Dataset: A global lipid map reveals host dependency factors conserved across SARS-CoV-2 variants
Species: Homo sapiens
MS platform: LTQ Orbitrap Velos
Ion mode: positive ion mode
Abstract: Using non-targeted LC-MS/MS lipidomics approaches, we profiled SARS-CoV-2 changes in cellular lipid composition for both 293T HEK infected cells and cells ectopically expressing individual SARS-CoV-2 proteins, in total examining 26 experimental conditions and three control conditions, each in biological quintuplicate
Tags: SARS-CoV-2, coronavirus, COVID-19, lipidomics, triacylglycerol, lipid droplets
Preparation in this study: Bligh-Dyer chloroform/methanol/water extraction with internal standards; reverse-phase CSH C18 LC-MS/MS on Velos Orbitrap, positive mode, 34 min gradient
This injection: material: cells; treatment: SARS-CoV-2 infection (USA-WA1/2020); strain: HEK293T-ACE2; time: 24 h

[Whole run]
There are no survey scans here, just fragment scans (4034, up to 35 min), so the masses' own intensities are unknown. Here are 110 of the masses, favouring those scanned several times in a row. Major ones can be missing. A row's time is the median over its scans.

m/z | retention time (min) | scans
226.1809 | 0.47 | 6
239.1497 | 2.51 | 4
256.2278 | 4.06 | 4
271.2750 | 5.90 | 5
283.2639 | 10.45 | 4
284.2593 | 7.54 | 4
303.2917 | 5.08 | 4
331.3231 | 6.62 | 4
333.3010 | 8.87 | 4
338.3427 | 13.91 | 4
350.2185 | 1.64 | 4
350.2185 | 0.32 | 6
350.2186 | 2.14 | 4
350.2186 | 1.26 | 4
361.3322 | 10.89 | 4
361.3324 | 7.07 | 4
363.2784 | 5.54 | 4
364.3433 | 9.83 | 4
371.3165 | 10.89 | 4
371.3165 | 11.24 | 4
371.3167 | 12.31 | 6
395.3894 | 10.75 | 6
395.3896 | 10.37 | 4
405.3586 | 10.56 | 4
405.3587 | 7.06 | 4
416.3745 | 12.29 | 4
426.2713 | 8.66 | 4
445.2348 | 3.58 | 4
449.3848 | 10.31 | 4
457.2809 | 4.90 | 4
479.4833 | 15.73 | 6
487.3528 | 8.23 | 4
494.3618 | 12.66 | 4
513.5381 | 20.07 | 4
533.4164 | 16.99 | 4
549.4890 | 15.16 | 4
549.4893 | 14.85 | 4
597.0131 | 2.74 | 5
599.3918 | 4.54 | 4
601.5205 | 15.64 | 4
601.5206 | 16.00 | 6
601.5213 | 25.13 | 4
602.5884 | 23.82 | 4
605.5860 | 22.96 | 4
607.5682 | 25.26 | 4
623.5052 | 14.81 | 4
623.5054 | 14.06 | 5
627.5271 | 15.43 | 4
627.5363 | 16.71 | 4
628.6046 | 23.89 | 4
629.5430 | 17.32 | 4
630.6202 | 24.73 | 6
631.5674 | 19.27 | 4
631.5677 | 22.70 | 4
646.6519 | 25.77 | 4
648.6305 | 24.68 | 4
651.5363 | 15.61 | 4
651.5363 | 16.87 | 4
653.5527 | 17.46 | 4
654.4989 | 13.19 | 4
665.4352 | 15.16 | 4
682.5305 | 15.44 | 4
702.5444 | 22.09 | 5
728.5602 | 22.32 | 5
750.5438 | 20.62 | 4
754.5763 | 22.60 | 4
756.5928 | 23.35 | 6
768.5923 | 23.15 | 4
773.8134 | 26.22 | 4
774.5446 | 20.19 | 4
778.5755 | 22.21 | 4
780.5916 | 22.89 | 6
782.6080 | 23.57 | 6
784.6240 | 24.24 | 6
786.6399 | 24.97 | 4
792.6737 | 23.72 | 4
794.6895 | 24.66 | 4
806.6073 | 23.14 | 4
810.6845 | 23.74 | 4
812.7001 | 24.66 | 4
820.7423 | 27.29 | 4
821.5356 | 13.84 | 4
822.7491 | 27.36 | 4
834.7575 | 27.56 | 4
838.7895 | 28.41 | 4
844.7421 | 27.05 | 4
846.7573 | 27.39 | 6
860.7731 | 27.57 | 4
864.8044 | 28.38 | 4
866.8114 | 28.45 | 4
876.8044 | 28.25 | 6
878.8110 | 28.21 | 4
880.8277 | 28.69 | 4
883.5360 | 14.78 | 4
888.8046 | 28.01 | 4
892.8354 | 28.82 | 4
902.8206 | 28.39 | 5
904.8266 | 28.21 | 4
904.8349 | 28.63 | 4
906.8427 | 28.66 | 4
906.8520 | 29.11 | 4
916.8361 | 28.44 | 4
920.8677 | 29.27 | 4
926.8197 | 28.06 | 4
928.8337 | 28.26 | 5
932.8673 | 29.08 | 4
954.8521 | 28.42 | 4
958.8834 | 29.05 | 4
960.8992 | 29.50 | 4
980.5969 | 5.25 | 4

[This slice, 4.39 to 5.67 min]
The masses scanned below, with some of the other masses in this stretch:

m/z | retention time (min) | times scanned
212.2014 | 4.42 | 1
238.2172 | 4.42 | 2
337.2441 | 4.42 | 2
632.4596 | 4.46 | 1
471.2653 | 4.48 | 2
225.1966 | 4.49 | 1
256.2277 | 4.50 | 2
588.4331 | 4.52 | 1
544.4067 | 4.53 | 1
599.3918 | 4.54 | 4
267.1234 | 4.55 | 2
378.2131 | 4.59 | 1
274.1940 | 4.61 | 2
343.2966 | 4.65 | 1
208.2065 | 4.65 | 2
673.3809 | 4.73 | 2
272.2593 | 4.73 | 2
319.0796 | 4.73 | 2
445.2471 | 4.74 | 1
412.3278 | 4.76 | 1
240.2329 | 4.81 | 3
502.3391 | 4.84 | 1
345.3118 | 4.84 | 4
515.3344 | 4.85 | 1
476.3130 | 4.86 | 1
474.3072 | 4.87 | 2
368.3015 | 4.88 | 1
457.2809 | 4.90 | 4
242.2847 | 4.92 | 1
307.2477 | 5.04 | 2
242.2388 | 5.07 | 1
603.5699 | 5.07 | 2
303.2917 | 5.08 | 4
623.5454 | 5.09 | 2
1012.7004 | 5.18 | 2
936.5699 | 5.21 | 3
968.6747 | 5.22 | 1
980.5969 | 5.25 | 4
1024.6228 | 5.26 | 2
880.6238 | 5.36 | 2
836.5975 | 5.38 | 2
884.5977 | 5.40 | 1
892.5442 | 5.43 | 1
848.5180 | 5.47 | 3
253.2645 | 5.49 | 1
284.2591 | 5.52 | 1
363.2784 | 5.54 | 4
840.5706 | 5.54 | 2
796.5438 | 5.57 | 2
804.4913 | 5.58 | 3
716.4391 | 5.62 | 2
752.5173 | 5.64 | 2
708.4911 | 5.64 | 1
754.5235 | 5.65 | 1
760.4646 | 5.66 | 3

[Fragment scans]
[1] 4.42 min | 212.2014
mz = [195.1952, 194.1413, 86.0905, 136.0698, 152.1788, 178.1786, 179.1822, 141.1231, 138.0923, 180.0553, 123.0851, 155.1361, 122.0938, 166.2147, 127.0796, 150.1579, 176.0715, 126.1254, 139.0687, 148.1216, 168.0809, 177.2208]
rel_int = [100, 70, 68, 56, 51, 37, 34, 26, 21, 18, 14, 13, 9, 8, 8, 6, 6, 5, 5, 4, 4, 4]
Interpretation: Ion formula probably C13H26NO+. Some main peaks are unassigned, so the spectrum may be mixed.

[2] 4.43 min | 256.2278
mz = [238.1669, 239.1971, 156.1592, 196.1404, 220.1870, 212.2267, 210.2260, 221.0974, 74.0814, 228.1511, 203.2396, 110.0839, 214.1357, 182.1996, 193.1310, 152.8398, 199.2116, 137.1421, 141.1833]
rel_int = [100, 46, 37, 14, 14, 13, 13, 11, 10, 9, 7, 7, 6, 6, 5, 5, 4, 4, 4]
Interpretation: Ion formula probably C15H30NO2+. Some main peaks are unassigned, so the spectrum may be mixed.

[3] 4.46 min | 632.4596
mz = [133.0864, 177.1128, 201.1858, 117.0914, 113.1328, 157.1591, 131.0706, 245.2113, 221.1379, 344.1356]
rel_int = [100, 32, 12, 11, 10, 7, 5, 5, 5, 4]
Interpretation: Tentatively CCCCCCCCOCCOCCOCCOCCOCCOCCOCCOCCOCCOCCOCCO (C30H62O12, [M+NH4]+). Estimated probability 0.66. Class: Organooxygen compounds.
Peak formulas, by exact mass: 245.2113 C14H29O3+; 201.1858 C12H25O2+; 177.1128 C8H17O4+; 157.1591 C10H21O+; 133.0864 C6H13O3+; 131.0706 C6H11O3+; 117.0914 C6H13O2+; 113.1328 C8H17+
Chance of each structure for C30H62O12 [M+NH4]+: CCCCCCCCOCCOCCOCCOCCOCCOCCOCCOCCOCCOCCOCCO: 0.66; not listed: 0.34

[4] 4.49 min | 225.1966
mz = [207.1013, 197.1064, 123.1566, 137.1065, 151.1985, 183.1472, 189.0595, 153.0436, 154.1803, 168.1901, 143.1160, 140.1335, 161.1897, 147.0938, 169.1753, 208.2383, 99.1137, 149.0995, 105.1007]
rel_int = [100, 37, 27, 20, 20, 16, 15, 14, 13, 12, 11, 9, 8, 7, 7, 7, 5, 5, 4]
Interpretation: Ion formula probably C13H25N2O+. A better scan would help confirm this. Some main peaks are unassigned, so the spectrum may be mixed.

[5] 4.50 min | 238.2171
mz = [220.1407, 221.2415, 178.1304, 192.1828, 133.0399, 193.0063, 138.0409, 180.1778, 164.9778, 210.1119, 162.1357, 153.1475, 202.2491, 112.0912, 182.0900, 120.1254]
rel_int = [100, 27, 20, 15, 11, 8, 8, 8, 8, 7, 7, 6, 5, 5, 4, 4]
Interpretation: Ion formula probably C15H28NO+. A better scan would help confirm this. Some main peaks are unassigned, so the spectrum may be mixed.

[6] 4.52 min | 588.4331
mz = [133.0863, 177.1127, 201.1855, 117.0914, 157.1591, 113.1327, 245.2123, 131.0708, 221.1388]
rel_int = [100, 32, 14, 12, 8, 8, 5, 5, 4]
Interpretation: Tentatively CCCCCCCCOCCOCCOCCOCCOCCOCCOCCOCCOCCOCCO (C28H58O11, [M+NH4]+). Estimated probability 0.60. Class: Organooxygen compounds.
Peak formulas, by exact mass: 245.2123 C14H29O3+; 221.1388 C10H21O5+; 201.1855 C12H25O2+; 177.1127 C8H17O4+; 157.1591 C10H21O+; 133.0863 C6H13O3+; 131.0708 C6H11O3+; 117.0914 C6H13O2+; 113.1327 C8H17+
Chance of each structure for C28H58O11 [M+NH4]+: CCCCCCCCOCCOCCOCCOCCOCCOCCOCCOCCOCCOCCO: 0.60; CCCCC(CC)COCCOCCOCCOCCOCCOCCOCCOCCOCCOCCO: 0.05; not listed: 0.35

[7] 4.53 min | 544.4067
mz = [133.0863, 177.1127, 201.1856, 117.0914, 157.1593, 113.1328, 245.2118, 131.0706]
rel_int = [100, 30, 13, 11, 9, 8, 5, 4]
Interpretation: Tentatively CCCCCCCCOCCOCCOCCOCCOCCOCCOCCOCCOCCO (C26H54O10, [M+NH4]+). Estimated probability 0.55. Class: Organooxygen compounds.
Peak formulas, by exact mass: 245.2118 C14H29O3+; 201.1856 C12H25O2+; 177.1127 C8H17O4+; 157.1593 C10H21O+; 133.0863 C6H13O3+; 131.0706 C6H11O3+; 117.0914 C6H13O2+; 113.1328 C8H17+
Chance of each structure for C26H54O10 [M+NH4]+: CCCCCCCCOCCOCCOCCOCCOCCOCCOCCOCCOCCO: 0.55; CCCCC(CC)COCCOCCOCCOCCOCCOCCOCCOCCOCCO: 0.06; not listed: 0.39

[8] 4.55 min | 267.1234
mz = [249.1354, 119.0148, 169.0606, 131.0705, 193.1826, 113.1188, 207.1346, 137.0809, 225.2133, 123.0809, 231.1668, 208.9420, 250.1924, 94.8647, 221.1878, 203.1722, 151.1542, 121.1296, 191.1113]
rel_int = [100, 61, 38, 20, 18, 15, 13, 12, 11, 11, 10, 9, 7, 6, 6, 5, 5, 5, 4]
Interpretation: Composition C14H19O5+; not identified further. A better scan would help confirm this. Some main peaks are unassigned, so the spectrum may be mixed.

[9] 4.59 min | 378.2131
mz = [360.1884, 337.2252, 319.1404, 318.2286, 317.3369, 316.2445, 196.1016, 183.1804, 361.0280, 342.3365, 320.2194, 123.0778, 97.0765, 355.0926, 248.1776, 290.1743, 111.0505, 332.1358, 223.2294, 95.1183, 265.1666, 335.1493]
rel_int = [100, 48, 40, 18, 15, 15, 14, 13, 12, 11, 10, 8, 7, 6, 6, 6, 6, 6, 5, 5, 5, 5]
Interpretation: Mass differences fit C3H9N to 319.1404. Low-mass fragments fit 97.0765 C5H9N2+.

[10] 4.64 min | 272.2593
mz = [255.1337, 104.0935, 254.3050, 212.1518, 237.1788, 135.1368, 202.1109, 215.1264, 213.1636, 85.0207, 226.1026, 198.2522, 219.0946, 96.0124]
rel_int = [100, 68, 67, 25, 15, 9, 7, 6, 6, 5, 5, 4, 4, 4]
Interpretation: Ion formula probably C16H34NO2+. Some main peaks are unassigned, so the spectrum may be mixed.

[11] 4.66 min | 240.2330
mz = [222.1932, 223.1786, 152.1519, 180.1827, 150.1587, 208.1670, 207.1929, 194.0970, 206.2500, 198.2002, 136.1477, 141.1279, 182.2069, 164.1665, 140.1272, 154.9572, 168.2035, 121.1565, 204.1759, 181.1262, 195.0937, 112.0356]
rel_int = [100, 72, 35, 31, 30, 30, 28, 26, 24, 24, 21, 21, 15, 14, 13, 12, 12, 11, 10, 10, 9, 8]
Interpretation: Ion formula probably C15H30NO+. Possibly formed in the source. Some main peaks are unassigned, so the spectrum may be mixed.

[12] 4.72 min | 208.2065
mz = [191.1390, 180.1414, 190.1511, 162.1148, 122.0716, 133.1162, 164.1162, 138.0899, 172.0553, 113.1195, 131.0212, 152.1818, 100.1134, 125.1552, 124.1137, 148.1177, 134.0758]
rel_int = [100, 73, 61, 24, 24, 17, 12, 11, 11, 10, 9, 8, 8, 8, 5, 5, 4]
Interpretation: Ion formula probably C14H26N+. A better scan would help confirm this. Some main peaks are unassigned, so the spectrum may be mixed.

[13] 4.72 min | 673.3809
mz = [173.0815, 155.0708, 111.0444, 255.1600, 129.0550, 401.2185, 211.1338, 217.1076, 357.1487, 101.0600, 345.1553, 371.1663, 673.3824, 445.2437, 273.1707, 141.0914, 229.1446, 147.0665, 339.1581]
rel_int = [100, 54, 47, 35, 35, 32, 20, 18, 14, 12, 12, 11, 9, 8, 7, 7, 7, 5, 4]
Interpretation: Ion formula probably C34H57O13+. Another ion of the same compound would help confirm this. Estimated probability 0.55.
Peak formulas, by exact mass: 673.3824 C34H57O13+ precursor; 445.2437 C22H37O9+; 401.2185 C20H33O8+; 357.1487 C24H21O3+; 345.1553 C16H25O8+; 273.1707 C14H25O5+; 255.1600 C14H23O4+; 229.1446 C12H21O4+; 217.1076 C10H17O5+; 211.1338 C12H19O3+; 173.0815 C8H13O4+; 155.0708 C8H11O3+; 147.0665 C6H11O4+; 141.0914 C8H13O2+; 129.0550 C6H9O3+; 111.0444 C6H7O2+; 101.0600 C5H9O2+

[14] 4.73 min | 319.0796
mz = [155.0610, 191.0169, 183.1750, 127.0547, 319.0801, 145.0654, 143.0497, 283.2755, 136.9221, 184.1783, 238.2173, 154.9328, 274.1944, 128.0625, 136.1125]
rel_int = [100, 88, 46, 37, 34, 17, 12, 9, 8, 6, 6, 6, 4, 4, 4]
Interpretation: Ion C20H15O2S+, likely [M+H]+ of C20H14O2S; structure open. Estimated probability 0.72.
Peak formulas, by exact mass: 319.0801 C20H15O2S+ precursor; 191.0169 C10H7O2S+; 145.0654 C10H9O+; 143.0497 C10H7O+; 127.0547 C10H7+
Chance of each structure for C20H14O2S [M+H]+: 2-naphthalen-2-ylsulfonylnaphthalene, O=S(=O)(c1ccc2ccccc2c1)c1ccc2ccccc2c1: 0.34; 2-naphthalen-1-ylsulfonylnaphthalene, O=S(=O)(c1ccc2ccccc2c1)c1cccc2ccccc12: 0.09; 1-naphthalen-1-ylsulfonylnaphthalene, O=S(=O)(c1cccc2ccccc12)c1cccc2ccccc12: 0.04; not listed: 0.53

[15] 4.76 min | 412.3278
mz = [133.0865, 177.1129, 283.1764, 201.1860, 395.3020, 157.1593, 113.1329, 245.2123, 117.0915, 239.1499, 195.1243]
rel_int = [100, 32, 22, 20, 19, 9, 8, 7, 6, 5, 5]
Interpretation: Tentatively CCCCCCCCOCCOCCOCCOCCOCCOCCO (C20H42O7, [M+NH4]+). Estimated probability 0.54. Class: Organooxygen compounds.
Peak formulas, by exact mass: 395.3020 C20H43O7+; 283.1764 C12H27O7+; 239.1499 C10H23O6+; 201.1860 C12H25O2+; 195.1243 C8H19O5+; 177.1129 C8H17O4+; 157.1593 C10H21O+; 133.0865 C6H13O3+; 117.0915 C6H13O2+; 113.1329 C8H17+
Chance of each structure for C20H42O7 [M+NH4]+: CCCCCCCCOCCOCCOCCOCCOCCOCCO: 0.54; not listed: 0.46

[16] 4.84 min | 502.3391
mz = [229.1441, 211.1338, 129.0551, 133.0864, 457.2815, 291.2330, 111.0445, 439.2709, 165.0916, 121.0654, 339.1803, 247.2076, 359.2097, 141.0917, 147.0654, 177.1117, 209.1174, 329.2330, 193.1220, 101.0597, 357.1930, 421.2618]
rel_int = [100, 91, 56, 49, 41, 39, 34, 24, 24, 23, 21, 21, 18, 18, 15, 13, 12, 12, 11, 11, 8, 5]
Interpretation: Mass differences fit C2H7N to 457.2815. Tentative formulas, best first: C26H48NO8+, score 0.74. Under C26H48NO8+: peaks explained: 457.2815 C24H41O8+, 439.2709 C24H39O7+, 421.2618 C24H37O6+, 357.1930 C18H29O7+, 329.2330 C18H33O5+, 291.2330 C19H31O2+, 247.2076 C17H27O+, 229.1441 C12H21O4+, 211.1338 C12H19O3+, 209.1174 C12H17O3+, 165.0916 C10H13O2+, 147.0654 C6H11O4+, 141.0917 C8H13O2+, 133.0864 C6H13O3+, 129.0551 C6H9O3+, 121.0654 C8H9O+, 111.0445 C6H7O2+, 101.0597 C5H9O2+.

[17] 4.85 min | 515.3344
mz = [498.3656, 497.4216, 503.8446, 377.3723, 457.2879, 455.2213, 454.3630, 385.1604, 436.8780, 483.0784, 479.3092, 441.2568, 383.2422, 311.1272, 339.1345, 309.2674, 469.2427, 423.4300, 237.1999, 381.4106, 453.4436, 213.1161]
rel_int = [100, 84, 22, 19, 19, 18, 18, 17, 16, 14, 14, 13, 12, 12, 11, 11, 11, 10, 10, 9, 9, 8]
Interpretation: Composition C26H47N2O8+; not identified further. Another ion of the same compound would help confirm this. Some main peaks are unassigned, so the spectrum may be mixed.

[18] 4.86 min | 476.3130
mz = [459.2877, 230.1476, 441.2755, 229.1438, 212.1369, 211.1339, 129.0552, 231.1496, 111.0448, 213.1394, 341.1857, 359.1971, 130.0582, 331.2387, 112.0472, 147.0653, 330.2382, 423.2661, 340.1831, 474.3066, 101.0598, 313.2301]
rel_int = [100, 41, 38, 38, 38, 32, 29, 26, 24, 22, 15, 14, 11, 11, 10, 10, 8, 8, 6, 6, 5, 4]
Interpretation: Mass differences fit NH3 to 459.2877, H2O + NH3 to 441.2755. Low-mass fragments fit 129.0552 C6H9O3+, 111.0448 C6H7O2+.

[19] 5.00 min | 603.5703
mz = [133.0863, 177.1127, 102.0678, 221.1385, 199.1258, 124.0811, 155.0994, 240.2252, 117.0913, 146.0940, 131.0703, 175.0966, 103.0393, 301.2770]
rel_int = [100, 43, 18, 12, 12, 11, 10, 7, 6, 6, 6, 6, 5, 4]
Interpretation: Low-mass fragments fit 133.0863 C6H13O3+, 117.0913 C6H13O2+. Commonly read as 133.0863 (polyethylene glycol unit), though other structures fit. Tentative formulas, best first: C35H75N2O5+, score 0.14.

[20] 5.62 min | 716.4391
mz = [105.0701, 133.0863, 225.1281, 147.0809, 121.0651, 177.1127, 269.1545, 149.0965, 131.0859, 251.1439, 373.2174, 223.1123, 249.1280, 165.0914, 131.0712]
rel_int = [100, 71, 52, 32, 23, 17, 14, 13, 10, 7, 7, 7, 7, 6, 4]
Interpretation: Tentative formulas, best first: C40H62NO10+, score 0.61. Under C40H62NO10+: fragment formulas: 373.2174 C26H29O2+, 269.1545 C18H21O2+, 251.1439 C18H19O+, 249.1280 C18H17O+, 225.1281 C16H17O+, 223.1123 C16H15O+, 165.0914 C10H13O2+, 149.0965 C10H13O+, 147.0809 C10H11O+, 131.0859 C10H11+, 131.0712 C6H11O3+, 121.0651 C8H9O+, 105.0701 C8H9+.

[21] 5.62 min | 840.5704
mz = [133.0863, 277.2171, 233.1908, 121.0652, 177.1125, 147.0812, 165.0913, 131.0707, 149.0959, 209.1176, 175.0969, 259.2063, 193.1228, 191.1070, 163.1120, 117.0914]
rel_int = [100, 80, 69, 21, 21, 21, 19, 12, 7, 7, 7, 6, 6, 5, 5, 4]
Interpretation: Ion C42H82NO15+, likely [M+NH4]+ of C42H78O15; structure open. Estimated probability 0.89.
Peak formulas, by exact mass: 277.2171 C18H29O2+; 259.2063 C18H27O+; 233.1908 C16H25O+; 209.1176 C12H17O3+; 193.1228 C12H17O2+; 191.1070 C12H15O2+; 177.1125 C8H17O4+; 175.0969 C8H15O4+; 165.0913 C10H13O2+; 163.1120 C11H15O+; 149.0959 C10H13O+; 147.0812 C10H11O+; 133.0863 C6H13O3+; 131.0707 C6H11O3+; 121.0652 C8H9O+; 117.0914 C6H13O2+
Chance of each structure for C42H78O15 [M+NH4]+: Triton X-100.14, CC(C)(C)CC(C)(C)c1ccc(OCCOCCOCCOCCOCCOCCOCCOCCOCCOCCOCCOCCOCCOCCO)cc1: 0.45; CCCCCCCCc1ccc(OCCOCCOCCOCCOCCOCCOCCOCCOCCOCCOCCOCCOCCOCCO)cc1: 0.15; not listed: 0.40

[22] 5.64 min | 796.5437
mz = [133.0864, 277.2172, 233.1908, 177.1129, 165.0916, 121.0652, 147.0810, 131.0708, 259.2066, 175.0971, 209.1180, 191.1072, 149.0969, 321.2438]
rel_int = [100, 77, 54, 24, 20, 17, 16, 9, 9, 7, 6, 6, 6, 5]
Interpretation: Ion C40H78NO14+, likely [M+NH4]+ of C40H74O14; structure open. Estimated probability 0.92.
Peak formulas, by exact mass: 321.2438 C20H33O3+; 277.2172 C18H29O2+; 259.2066 C18H27O+; 233.1908 C16H25O+; 209.1180 C12H17O3+; 191.1072 C12H15O2+; 177.1129 C8H17O4+; 175.0971 C8H15O4+; 165.0916 C10H13O2+; 149.0969 C10H13O+; 147.0810 C10H11O+; 133.0864 C6H13O3+; 131.0708 C6H11O3+; 121.0652 C8H9O+
Chance of each structure for C40H74O14 [M+NH4]+: Triton X-100.13, CC(C)(C)CC(C)(C)c1ccc(OCCOCCOCCOCCOCCOCCOCCOCCOCCOCCOCCOCCOCCO)cc1: 0.46; CCCCCCCCc1ccc(OCCOCCOCCOCCOCCOCCOCCOCCOCCOCCOCCOCCOCCO)cc1: 0.13; not listed: 0.41

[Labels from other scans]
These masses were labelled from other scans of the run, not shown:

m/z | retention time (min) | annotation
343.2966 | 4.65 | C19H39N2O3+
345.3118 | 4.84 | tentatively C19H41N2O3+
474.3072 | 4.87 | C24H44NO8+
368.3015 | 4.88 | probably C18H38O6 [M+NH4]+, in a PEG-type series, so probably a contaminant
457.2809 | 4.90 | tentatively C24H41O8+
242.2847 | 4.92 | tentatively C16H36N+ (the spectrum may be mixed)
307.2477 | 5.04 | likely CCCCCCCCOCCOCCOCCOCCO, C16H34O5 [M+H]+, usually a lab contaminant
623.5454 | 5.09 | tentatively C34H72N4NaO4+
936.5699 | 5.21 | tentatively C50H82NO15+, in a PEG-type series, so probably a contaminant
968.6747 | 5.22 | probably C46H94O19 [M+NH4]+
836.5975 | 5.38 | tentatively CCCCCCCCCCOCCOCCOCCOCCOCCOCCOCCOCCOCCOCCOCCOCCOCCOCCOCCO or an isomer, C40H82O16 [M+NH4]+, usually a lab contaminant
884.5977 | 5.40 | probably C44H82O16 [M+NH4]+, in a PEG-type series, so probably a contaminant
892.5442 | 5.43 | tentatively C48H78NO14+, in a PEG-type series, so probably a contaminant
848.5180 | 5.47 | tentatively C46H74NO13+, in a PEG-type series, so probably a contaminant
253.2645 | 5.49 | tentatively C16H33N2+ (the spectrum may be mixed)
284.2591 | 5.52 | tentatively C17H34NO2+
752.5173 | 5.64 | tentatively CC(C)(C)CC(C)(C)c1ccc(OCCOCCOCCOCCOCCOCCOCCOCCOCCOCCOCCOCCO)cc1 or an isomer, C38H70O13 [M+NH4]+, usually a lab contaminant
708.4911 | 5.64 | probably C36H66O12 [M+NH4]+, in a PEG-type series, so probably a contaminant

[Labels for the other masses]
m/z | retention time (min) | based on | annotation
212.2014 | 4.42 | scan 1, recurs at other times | tentatively C13H26NO+ (the spectrum may be mixed) (perhaps background, or a peak's tail)
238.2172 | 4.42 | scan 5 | tentatively C15H28NO+ (the spectrum may be mixed)
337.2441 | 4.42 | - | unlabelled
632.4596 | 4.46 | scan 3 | tentatively CCCCCCCCOCCOCCOCCOCCOCCOCCOCCOCCOCCOCCOCCO, C30H62O12 [M+NH4]+, usually a lab contaminant
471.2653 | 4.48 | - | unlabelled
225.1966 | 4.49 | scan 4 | tentatively C13H25N2O+ (the spectrum may be mixed)
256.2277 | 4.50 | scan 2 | tentatively C15H30NO2+ (the spectrum may be mixed)
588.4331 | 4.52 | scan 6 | tentatively CCCCCCCCOCCOCCOCCOCCOCCOCCOCCOCCOCCOCCO, C28H58O11 [M+NH4]+, usually a lab contaminant
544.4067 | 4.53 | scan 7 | tentatively CCCCCCCCOCCOCCOCCOCCOCCOCCOCCOCCOCCO, C26H54O10 [M+NH4]+, usually a lab contaminant
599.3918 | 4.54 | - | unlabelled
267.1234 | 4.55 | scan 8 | probably C14H19O5+ (the spectrum may be mixed)
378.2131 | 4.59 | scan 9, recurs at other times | unlabelled (perhaps background, or a peak's tail)
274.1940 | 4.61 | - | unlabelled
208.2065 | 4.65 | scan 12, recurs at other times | tentatively C14H26N+ (the spectrum may be mixed) (perhaps background, or a peak's tail)
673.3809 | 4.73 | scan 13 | tentatively C34H57O13+
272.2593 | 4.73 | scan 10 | tentatively C16H34NO2+ (the spectrum may be mixed)
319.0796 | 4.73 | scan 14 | probably C20H14O2S [M+H]+
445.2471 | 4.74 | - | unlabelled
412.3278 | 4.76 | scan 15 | tentatively CCCCCCCCOCCOCCOCCOCCOCCOCCO, C20H42O7 [M+NH4]+, usually a lab contaminant
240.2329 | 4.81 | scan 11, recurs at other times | tentatively C15H30NO+ (the spectrum may be mixed) (perhaps background, or a peak's tail)
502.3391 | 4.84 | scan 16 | unlabelled
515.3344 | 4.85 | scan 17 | probably C26H47N2O8+ (the spectrum may be mixed)
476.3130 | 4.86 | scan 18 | unlabelled
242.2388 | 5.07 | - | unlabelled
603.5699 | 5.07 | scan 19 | unlabelled
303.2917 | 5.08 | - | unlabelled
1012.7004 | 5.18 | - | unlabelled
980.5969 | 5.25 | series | probably a PEG-type polymer or detergent, in a series 44.026 Da apart in neutral mass
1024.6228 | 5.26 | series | probably a PEG-type polymer or detergent, in a series 44.026 Da apart in neutral mass
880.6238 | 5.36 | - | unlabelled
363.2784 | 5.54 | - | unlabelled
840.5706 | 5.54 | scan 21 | probably C42H78O15 [M+NH4]+, in a PEG-type series, so probably a contaminant
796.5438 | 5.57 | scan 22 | probably C40H74O14 [M+NH4]+, in a PEG-type series, so probably a contaminant
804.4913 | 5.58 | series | probably a PEG-type polymer or detergent, in a series 44.026 Da apart in neutral mass
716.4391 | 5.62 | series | probably a PEG-type polymer or detergent, in a series 44.026 Da apart in neutral mass
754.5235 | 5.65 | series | probably a PEG-type polymer or detergent, in a series 44.026 Da apart in neutral mass
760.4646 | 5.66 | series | probably a PEG-type polymer or detergent, in a series 44.026 Da apart in neutral mass